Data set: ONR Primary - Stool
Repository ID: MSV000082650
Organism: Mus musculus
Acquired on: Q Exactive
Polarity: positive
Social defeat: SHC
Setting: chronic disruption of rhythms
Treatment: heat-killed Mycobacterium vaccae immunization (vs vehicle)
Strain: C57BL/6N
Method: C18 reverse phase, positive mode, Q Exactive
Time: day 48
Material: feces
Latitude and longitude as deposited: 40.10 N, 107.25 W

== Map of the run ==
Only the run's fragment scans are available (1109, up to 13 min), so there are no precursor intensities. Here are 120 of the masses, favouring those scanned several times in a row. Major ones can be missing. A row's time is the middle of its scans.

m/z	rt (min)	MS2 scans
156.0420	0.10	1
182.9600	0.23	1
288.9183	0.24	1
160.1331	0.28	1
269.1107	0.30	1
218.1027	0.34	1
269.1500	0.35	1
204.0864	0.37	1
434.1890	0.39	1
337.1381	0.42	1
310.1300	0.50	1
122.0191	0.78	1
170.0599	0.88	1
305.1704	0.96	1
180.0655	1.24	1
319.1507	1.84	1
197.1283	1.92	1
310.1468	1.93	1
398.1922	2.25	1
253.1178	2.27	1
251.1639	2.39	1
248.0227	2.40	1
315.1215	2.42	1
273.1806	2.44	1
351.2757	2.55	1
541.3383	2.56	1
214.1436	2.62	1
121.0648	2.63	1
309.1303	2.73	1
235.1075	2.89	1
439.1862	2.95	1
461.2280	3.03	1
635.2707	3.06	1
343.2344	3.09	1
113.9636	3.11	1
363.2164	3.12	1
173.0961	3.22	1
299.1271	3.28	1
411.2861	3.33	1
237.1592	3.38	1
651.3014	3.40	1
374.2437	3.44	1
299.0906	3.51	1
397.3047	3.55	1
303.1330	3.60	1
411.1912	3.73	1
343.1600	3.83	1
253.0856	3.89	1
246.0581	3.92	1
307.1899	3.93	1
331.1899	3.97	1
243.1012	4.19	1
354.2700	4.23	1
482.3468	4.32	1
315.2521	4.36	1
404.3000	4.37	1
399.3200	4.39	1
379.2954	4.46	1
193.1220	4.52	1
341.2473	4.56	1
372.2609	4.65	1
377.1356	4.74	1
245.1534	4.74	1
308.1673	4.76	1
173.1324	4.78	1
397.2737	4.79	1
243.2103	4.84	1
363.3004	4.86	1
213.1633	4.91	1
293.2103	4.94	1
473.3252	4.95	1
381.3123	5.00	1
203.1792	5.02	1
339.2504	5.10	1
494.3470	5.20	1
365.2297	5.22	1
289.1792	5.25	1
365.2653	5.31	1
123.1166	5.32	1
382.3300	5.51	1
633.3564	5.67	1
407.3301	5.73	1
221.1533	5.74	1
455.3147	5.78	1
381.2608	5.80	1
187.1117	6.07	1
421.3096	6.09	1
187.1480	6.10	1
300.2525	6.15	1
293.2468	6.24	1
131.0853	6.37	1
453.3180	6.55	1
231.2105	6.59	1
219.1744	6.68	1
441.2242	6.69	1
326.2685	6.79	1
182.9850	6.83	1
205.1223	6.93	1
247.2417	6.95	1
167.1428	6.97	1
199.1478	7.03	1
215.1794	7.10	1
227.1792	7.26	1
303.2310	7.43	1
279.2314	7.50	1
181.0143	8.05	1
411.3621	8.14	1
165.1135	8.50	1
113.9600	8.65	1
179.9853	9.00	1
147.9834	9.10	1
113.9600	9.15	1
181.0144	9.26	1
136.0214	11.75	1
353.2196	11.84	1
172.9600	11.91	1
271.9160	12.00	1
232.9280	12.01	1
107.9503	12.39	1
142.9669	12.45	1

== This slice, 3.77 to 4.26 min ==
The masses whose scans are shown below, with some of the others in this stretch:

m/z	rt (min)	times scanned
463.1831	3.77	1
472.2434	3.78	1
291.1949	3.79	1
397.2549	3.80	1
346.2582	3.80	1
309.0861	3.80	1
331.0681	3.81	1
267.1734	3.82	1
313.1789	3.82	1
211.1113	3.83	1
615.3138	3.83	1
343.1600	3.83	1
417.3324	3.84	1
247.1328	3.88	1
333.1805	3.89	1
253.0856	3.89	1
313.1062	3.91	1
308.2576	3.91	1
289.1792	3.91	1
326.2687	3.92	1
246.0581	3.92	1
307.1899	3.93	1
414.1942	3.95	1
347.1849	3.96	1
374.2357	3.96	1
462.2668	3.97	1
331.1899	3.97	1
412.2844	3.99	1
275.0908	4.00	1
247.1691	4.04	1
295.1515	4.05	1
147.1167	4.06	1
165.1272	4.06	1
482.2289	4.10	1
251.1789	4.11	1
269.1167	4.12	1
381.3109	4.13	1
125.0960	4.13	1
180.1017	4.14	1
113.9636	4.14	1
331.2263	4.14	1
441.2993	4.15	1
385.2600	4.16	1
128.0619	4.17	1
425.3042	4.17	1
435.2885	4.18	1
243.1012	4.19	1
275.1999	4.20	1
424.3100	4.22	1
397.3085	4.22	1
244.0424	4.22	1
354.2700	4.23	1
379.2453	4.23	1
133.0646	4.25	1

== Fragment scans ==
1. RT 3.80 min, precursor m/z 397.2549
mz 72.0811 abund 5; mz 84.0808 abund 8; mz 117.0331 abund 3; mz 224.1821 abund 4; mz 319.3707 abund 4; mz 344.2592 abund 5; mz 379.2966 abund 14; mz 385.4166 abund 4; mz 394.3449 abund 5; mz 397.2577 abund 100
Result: By mass alone: 84.0808 C5H10N+, 72.0811 C4H10N+. Formula: undetermined. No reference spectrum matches.

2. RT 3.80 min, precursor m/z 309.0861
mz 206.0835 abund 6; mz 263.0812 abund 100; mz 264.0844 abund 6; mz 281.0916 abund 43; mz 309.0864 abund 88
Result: Likely Flazin, O=C(O)c1cc2c([nH]c3ccccc32)c(-c2ccc(CO)o2)n1 (C17H12N2O4, [M+H]+). (p = 0.75).
Peak assignments:
- 263.0812 C16H11N2O2+ loss of CH2O2
- 281.0916 C16H13N2O3+ loss of CO
- 309.0864 precursor
Possible structures for C17H12N2O4 [M+H]+ (probability):
- 0.75 Flazin, O=C(O)c1cc2c([nH]c3ccccc32)c(-c2ccc(CO)o2)n1
- 0.25 not listed

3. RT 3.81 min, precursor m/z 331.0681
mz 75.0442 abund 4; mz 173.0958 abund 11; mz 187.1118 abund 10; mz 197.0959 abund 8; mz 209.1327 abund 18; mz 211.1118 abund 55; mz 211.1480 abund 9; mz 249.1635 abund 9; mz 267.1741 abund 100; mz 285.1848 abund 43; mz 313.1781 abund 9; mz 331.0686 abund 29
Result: Comes out with scan 2, and the two masses fit one molecule, C17H12N2O4, as [M+H]+ there and [M+Na]+ here. The ion is then C17H12N2NaO4+.

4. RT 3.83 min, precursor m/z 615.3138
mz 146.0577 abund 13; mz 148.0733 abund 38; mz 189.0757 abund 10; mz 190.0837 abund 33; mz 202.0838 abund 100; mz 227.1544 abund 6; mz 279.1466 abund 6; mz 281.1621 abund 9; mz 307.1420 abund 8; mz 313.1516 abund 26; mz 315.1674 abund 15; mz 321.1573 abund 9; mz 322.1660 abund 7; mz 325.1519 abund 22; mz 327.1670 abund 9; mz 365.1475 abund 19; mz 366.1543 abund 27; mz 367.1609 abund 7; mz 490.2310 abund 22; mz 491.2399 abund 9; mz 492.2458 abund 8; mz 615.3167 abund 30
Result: Tentatively Urobilinogen, CCC1=C(C)C(Cc2[nH]c(Cc3[nH]c(CC4NC(=O)C(C)=C4CC)c(C)c3CCC(=O)O)c(CCC(=O)O)c2C)NC1=O (C33H44N4O6, [M+Na]+). (p = 0.64). Class: Tetrapyrroles and derivatives.
Peak assignments:
- 146.0577 C7H9NNaO+
- 148.0733 C7H11NNaO+
- 189.0757 C8H13O5+
- 190.0837 C9H13NNaO2+
- 202.0838 C10H13NNaO2+
- 227.1544 C15H19N2+
- 279.1466 C16H20N2NaO+
- 307.1420 C17H20N2NaO2+
- 321.1573 C18H22N2NaO2+
- 322.1660 C17H24NO5+
- 365.1475 C19H22N2NaO4+
- 367.1609 C16H23N4O6+
- 490.2310 C26H33N3NaO5+
- 491.2399 C28H36NaO6+
- 492.2458 C26H35N3NaO5+
- 615.3167 precursor
Possible structures for C33H44N4O6 [M+Na]+ (probability):
- 0.64 Urobilinogen, CCC1=C(C)C(Cc2[nH]c(Cc3[nH]c(CC4NC(=O)C(C)=C4CC)c(C)c3CCC(=O)O)c(CCC(=O)O)c2C)NC1=O
- 0.04 CCC1=C(C)C(Cc2[nH]c(Cc3[nH]c(CC4NC(=O)C(CC)=C4C)c(C)c3CCC(=O)O)c(CCC(=O)O)c2C)NC1=O
- 0.32 not listed

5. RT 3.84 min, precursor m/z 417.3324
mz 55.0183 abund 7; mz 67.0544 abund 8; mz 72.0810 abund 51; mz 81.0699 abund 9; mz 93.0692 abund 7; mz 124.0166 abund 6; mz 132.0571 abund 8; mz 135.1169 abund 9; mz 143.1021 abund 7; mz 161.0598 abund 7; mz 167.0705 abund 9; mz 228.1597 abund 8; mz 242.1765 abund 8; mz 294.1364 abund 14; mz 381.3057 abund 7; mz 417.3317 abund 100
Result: Tentative composition C22H45N2O5+. A better scan would help confirm this. (p = 0.86).
Peak assignments:
- 55.0183 C3H3O+
- 67.0544 C5H7+
- 72.0810 C4H10N+
- 81.0699 C6H9+
- 93.0692 C7H9+
- 132.0571 C9H8O+•
- 135.1169 C10H15+
- 161.0598 C10H9O2+
- 167.0705 C9H11O3+
- 228.1597 C12H22NO3+
- 417.3317 precursor

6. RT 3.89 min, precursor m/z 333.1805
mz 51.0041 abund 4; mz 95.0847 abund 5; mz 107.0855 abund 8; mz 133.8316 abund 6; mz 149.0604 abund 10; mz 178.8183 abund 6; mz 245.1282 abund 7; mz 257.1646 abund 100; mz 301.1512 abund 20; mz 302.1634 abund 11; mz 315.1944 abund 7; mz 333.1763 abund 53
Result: Formula candidates: C18H25N2O4+ 0.59. Top candidate: [M+H]+ of C18H24N2O4. If C18H25N2O4+: fragment formulas: 257.1646 C16H21N2O+, 245.1282 C14H17N2O2+, 149.0604 C9H9O2+, 107.0855 C8H11+, 95.0847 C7H11+. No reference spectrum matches.

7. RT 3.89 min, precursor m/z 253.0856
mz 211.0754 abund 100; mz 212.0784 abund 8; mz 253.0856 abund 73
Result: Tentative composition C16H13O3+. (p = 0.81).
Peak assignments:
- 211.0754 C14H11O2+ loss of C2H2O
- 253.0856 precursor

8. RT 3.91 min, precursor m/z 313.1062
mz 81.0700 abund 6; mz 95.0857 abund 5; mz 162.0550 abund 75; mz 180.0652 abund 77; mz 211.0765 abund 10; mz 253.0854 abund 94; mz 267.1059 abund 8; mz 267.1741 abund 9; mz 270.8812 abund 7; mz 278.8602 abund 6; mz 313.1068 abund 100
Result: Ion formula C18H17O5+; adduct and structure open. A better scan would help confirm this.

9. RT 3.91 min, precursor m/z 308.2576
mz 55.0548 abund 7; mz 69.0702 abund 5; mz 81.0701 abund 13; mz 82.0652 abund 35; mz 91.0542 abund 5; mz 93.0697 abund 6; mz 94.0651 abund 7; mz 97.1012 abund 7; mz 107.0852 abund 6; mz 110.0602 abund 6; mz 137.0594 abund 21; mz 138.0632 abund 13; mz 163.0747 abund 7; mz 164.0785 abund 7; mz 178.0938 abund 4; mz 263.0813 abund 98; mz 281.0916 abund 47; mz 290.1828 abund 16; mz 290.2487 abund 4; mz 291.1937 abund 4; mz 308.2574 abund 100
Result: Ion formula C19H34NO2+; adduct and structure open. A better scan would help confirm this. Much of the strong signal is not assigned to this ion.

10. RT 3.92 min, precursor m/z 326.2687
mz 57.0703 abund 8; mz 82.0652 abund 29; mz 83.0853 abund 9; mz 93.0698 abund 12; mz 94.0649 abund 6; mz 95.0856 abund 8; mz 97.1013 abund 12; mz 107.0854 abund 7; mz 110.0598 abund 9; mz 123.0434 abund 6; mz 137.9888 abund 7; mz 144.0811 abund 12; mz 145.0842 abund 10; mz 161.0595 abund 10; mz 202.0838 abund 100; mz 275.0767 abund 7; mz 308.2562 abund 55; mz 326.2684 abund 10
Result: Tentative composition C19H36NO3+.

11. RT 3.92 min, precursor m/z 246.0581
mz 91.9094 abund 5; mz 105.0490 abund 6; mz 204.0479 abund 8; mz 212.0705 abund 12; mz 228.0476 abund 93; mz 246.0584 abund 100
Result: Ion C13H12NO2S+, likely [M+H]+ of C13H11NO2S; structure open. (p = 0.81).
Peak assignments:
- 204.0479 C11H10NOS+ loss of C2H2O
- 212.0705 C13H10NO2+ loss of H2S
- 228.0476 C13H10NOS+ loss of H2O
- 246.0584 precursor
Possible structures for C13H11NO2S [M+H]+ (probability):
- 0.12 2-(2-aminophenyl)sulfanylbenzoic acid, Nc1ccccc1Sc1ccccc1C(=O)O
- 0.04 2-[(4-Methylphenyl)thio]nicotinic acid, Cc1ccc(Sc2ncccc2C(=O)O)cc1
- 0.84 not listed

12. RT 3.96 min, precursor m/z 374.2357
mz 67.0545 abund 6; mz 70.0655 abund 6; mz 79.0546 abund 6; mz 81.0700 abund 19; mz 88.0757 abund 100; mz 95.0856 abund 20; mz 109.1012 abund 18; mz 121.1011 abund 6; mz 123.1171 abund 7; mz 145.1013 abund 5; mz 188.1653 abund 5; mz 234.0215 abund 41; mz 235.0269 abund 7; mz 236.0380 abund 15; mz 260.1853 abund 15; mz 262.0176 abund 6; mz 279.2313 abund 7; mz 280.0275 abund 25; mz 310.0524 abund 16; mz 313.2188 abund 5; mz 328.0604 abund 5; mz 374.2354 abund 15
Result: By mass alone: 123.1171 C9H15+, 121.1011 C9H13+, 109.1012 C8H13+, 95.0856 C7H11+, 88.0757 C4H10NO+, 81.0700 C6H9+, 79.0546 C6H7+, 70.0655 C4H8N+, 67.0545 C5H7+. Formula: undetermined. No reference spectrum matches.

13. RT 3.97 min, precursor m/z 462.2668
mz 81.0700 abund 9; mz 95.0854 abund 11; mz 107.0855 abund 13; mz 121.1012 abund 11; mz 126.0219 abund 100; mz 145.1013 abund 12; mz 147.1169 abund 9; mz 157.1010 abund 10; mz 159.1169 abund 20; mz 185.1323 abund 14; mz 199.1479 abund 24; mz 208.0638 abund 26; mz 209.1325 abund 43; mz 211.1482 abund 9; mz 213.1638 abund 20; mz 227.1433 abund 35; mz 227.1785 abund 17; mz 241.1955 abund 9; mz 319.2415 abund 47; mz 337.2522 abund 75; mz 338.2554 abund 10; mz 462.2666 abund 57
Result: Tentative composition C26H40NO4S+. (p = 0.64).
Peak assignments:
- 81.0700 C6H9+
- 95.0854 C7H11+
- 107.0855 C8H11+
- 121.1012 C9H13+
- 126.0219 C2H8NO3S+
- 145.1013 C11H13+
- 147.1169 C11H15+
- 157.1010 C12H13+
- 159.1169 C12H15+
- 185.1323 C14H17+
- 199.1479 C15H19+
- 208.0638 C7H14NO4S+
- 209.1325 C16H17+
- 211.1482 C16H19+
- 213.1638 C16H21+
- 227.1433 C16H19O+
- 227.1785 C17H23+
- 241.1955 C18H25+
- 319.2415 C24H31+
- 337.2522 C24H33O+
- 462.2666 precursor

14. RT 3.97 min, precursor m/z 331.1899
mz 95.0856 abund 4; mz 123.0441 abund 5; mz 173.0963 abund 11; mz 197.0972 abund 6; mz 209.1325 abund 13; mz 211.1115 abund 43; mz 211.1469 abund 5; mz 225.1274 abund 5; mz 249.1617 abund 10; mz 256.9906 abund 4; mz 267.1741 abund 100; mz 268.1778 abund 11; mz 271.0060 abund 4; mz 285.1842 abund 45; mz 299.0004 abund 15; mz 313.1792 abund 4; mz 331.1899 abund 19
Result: Tentatively 15-Hydroxy-7-oxodehydroabietic acid, CC(C)(O)c1ccc2c(c1)C(=O)CC1C(C)(C(=O)O)CCCC21C or a related isomer (C20H26O4, [M+H]+). (p = 0.65). Class: Prenol lipids.
Peak assignments:
- 95.0856 C7H11+
- 123.0441 C7H7O2+
- 173.0963 C12H13O+
- 209.1325 C16H17+
- 211.1115 C15H15O+
- 225.1274 C16H17O+
- 267.1741 C19H23O+ loss of CH2O2 + H2O
- 285.1842 C19H25O2+ loss of CH2O2
- 313.1792 C20H25O3+ loss of H2O
- 331.1899 precursor
Possible structures for C20H26O4 [M+H]+ (probability):
- 0.24 15-Hydroxy-7-oxodehydroabietic acid, CC(C)(O)c1ccc2c(c1)C(=O)CC1C(C)(C(=O)O)CCCC21C
- 0.12 C=C(CO)c1ccc2c(c1)C(O)CC1C(C)(C(=O)O)CCCC21C
- 0.64 not listed

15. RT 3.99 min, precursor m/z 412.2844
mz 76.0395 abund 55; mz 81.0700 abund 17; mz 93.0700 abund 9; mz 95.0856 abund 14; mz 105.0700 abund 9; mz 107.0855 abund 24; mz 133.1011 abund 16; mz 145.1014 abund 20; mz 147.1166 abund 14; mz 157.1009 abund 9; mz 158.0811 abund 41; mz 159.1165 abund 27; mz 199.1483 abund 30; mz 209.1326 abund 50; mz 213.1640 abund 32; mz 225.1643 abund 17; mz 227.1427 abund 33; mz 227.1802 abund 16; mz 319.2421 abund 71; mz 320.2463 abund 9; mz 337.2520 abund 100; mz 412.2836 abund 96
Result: Ion formula C26H38NO3+; adduct and structure open. (p = 0.99). Class: Steroids and steroid derivatives.
Peak assignments:
- 76.0395 C2H6NO2+
- 81.0700 C6H9+
- 93.0700 C7H9+
- 95.0856 C7H11+
- 105.0700 C8H9+
- 107.0855 C8H11+
- 133.1011 C10H13+
- 145.1014 C11H13+
- 147.1166 C11H15+
- 157.1009 C12H13+
- 158.0811 C7H12NO3+
- 159.1165 C12H15+
- 199.1483 C15H19+
- 209.1326 C16H17+
- 213.1640 C16H21+
- 225.1643 C17H21+
- 227.1427 C16H19O+
- 227.1802 C17H23+
- 319.2421 C24H31+ loss of C2H7NO3
- 337.2520 C24H33O+ loss of C2H5NO2
- 412.2836 precursor

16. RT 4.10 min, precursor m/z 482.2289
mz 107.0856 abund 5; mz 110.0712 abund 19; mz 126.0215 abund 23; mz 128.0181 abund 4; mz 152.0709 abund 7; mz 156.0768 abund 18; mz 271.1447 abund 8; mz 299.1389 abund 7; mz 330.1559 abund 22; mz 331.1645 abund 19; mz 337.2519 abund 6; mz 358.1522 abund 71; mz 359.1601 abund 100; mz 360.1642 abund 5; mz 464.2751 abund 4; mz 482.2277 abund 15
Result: Ion C26H32N3O6+, likely [M+H]+ of C26H31N3O6; structure open. A better scan would help confirm this. (p = 0.71).
Peak assignments:
- 107.0856 C8H11+
- 110.0712 C5H8N3+
- 128.0181 CH6NO6+
- 152.0709 C8H10NO2+
- 156.0768 C6H10N3O2+
- 271.1447 C16H19N2O2+
- 299.1389 C17H19N2O3+
- 330.1559 C18H22N2O4+•
- 331.1645 C18H23N2O4+
- 358.1522 C19H22N2O5+•
- 359.1601 C19H23N2O5+
- 482.2277 precursor

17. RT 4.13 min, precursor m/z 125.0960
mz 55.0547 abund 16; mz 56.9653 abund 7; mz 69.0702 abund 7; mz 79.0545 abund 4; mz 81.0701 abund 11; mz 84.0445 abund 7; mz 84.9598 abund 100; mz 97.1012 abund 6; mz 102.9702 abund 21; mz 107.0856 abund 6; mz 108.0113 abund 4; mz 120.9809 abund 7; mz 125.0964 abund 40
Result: Ion C8H13O+, likely [M+H]+ of C8H12O; structure open. Much of the strong signal is not assigned to this ion.

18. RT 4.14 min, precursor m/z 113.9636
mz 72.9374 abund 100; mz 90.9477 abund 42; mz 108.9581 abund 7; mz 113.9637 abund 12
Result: Probably not a sample metabolite as such: iron adduct ion, FeC2H4NO+. (p = 0.97)

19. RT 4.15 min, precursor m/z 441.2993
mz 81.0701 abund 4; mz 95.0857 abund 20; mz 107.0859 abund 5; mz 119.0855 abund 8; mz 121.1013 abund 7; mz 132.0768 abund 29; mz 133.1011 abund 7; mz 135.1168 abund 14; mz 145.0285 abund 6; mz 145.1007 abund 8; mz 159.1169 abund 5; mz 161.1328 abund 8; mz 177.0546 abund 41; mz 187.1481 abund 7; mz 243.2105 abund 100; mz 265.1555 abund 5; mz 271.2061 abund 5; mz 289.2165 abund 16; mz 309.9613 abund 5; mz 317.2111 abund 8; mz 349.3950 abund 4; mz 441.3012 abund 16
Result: Tentative composition C28H41O4+. (p = 0.86).
Peak assignments:
- 81.0701 C6H9+
- 95.0857 C7H11+
- 107.0859 C8H11+
- 119.0855 C9H11+
- 121.1013 C9H13+
- 133.1011 C10H13+
- 135.1168 C10H15+
- 145.0285 C9H5O2+
- 145.1007 C11H13+
- 159.1169 C12H15+
- 161.1328 C12H17+
- 177.0546 C10H9O3+
- 187.1481 C14H19+
- 243.2105 C18H27+
- 271.2061 C19H27O+
- 289.2165 C19H29O2+
- 317.2111 C20H29O3+
- 441.3012 precursor

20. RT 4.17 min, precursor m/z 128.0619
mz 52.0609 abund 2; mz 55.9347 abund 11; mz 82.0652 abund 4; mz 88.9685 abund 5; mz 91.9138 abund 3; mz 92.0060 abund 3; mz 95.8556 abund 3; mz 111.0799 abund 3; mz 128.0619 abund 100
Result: Reads as inorganic or metal-containing ion. A better scan would help confirm this. (p = 0.78)

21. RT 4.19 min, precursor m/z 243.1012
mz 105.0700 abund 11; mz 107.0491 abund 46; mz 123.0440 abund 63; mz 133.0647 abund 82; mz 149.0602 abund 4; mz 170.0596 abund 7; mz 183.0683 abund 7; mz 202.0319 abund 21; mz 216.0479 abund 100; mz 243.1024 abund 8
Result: Likely Equol, Oc1ccc(C2COc3cc(O)ccc3C2)cc1 (C15H14O3, [M+H]+). (p = 0.86). Class: Isoflavonoids.
Peak assignments:
- 105.0700 C8H9+
- 107.0491 C7H7O+ hydroxybenzyl
- 123.0440 C7H7O2+
- 133.0647 C9H9O+
- 149.0602 C9H9O2+ loss of C6H6O
- 243.1024 precursor
Possible structures for C15H14O3 [M+H]+ (probability):
- 0.86 Equol, Oc1ccc(C2COc3cc(O)ccc3C2)cc1
- 0.14 not listed

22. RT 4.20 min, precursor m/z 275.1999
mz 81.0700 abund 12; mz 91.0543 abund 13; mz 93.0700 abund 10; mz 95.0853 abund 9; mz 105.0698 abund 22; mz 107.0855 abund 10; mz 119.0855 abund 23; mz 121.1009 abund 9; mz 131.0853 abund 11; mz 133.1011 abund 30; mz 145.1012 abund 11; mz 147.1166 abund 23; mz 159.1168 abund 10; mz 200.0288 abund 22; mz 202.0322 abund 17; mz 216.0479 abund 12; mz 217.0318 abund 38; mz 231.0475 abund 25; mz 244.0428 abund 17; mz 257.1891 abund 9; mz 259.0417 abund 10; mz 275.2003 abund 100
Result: Ion formula C18H27O2+; adduct and structure open. (p = 0.99).
Peak assignments:
- 81.0700 C6H9+
- 91.0543 C7H7+
- 93.0700 C7H9+
- 95.0853 C7H11+
- 105.0698 C8H9+
- 107.0855 C8H11+
- 119.0855 C9H11+
- 121.1009 C9H13+
- 131.0853 C10H11+
- 133.1011 C10H13+
- 145.1012 C11H13+
- 147.1166 C11H15+
- 159.1168 C12H15+
- 257.1891 C18H25O+ loss of H2O
- 275.2003 precursor

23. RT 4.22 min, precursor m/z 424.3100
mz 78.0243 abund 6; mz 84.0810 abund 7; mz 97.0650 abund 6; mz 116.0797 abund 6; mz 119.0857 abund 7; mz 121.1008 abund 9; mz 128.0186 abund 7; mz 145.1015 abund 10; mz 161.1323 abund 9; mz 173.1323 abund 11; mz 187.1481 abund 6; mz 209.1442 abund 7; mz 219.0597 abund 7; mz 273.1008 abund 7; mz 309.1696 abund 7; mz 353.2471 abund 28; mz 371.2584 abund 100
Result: By mass alone: 173.1323 C13H17+, 161.1323 C12H17+, 145.1015 C11H13+, 121.1008 C9H13+, 119.0857 C9H11+, 97.0650 C6H9O+, 84.0810 C5H10N+. Formula: undetermined. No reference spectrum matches.

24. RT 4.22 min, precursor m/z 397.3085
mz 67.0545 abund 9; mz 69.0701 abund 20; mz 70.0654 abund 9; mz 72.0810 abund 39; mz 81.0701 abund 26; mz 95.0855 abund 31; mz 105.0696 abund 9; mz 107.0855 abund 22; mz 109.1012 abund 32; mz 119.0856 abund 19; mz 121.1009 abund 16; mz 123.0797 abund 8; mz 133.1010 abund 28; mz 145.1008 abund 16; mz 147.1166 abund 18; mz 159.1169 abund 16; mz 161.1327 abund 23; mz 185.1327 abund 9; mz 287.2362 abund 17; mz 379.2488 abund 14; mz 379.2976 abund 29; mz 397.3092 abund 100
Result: Neutral losses: H2O to 379.2976. By mass alone: 161.1327 C12H17+, 159.1169 C12H15+, 147.1166 C11H15+, 145.1008 C11H13+, 133.1010 C10H13+, 121.1009 C9H13+, 119.0856 C9H11+, 109.1012 C8H13+, 107.0855 C8H11+, 105.0696 C8H9+, 95.0855 C7H11+, 81.0701 C6H9+, 72.0810 C4H10N+, 70.0654 C4H8N+, 69.0701 C5H9+, 67.0545 C5H7+. Formula: undetermined. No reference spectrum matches.

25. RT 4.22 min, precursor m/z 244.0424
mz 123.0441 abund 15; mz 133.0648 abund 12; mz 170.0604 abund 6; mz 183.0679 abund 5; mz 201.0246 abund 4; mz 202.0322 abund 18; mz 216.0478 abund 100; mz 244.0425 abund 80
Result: Tentative composition C13H10NO2S+. (p = 0.78).
Peak assignments:
- 123.0441 C7H7O2+
- 170.0604 C11H8NO+ loss of C2H2OS
- 202.0322 C11H8NOS+ loss of C2H2O
- 216.0478 C12H10NOS+ loss of CO
- 244.0425 precursor

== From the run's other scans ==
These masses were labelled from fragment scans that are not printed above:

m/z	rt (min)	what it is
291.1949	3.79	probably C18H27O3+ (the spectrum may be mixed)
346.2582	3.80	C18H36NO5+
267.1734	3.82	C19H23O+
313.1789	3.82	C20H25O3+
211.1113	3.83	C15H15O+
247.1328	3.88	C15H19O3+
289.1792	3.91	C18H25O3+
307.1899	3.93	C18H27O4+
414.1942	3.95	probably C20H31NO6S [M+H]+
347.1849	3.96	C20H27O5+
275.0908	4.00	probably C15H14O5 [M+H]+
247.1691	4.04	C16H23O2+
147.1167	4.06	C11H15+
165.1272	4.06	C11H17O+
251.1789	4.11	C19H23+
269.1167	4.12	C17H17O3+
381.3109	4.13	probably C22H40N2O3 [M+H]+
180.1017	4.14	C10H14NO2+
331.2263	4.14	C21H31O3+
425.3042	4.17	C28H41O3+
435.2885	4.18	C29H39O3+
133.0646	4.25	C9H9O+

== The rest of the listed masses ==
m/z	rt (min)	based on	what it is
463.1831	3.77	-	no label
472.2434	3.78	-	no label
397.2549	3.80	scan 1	no label
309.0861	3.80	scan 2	likely Flazin, C17H12N2O4 [M+H]+
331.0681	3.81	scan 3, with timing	probably [M+Na]+ of the molecule that gives 309.0861 (likely Flazin)
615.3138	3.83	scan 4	tentatively Urobilinogen, C33H44N4O6 [M+Na]+
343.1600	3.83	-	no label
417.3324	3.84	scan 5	tentatively C22H45N2O5+
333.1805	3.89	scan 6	no label
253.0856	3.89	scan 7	tentatively C16H13O3+
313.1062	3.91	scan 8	probably C18H17O5+
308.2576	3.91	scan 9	probably C19H34NO2+ (the spectrum may be mixed)
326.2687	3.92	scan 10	tentatively C19H36NO3+
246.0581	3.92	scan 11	probably C13H11NO2S [M+H]+
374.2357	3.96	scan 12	no label
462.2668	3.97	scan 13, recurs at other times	tentatively C26H40NO4S+ (perhaps background, or a peak's tail)
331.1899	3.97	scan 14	tentatively 15-Hydroxy-7-oxodehydroabietic acid or an isomer, C20H26O4 [M+H]+
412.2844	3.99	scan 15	C26H38NO3+
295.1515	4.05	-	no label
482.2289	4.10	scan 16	probably C26H31N3O6 [M+H]+
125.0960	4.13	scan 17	probably C8H12O [M+H]+ (the spectrum may be mixed)
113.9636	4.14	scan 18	probably an iron adduct ion
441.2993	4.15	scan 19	tentatively C28H41O4+
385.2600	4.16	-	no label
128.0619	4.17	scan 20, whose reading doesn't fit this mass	no label
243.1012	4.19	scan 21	likely Equol, C15H14O3 [M+H]+
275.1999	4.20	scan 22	C18H27O2+
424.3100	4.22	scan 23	no label
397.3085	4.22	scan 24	no label
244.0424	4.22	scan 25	tentatively C13H10NO2S+
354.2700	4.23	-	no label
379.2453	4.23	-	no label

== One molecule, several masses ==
- At 3.80 min, 2 masses probably come from one molecule, likely Flazin (C17H12N2O4): 309.0861 [M+H]+ and 331.0681 [M+Na]+.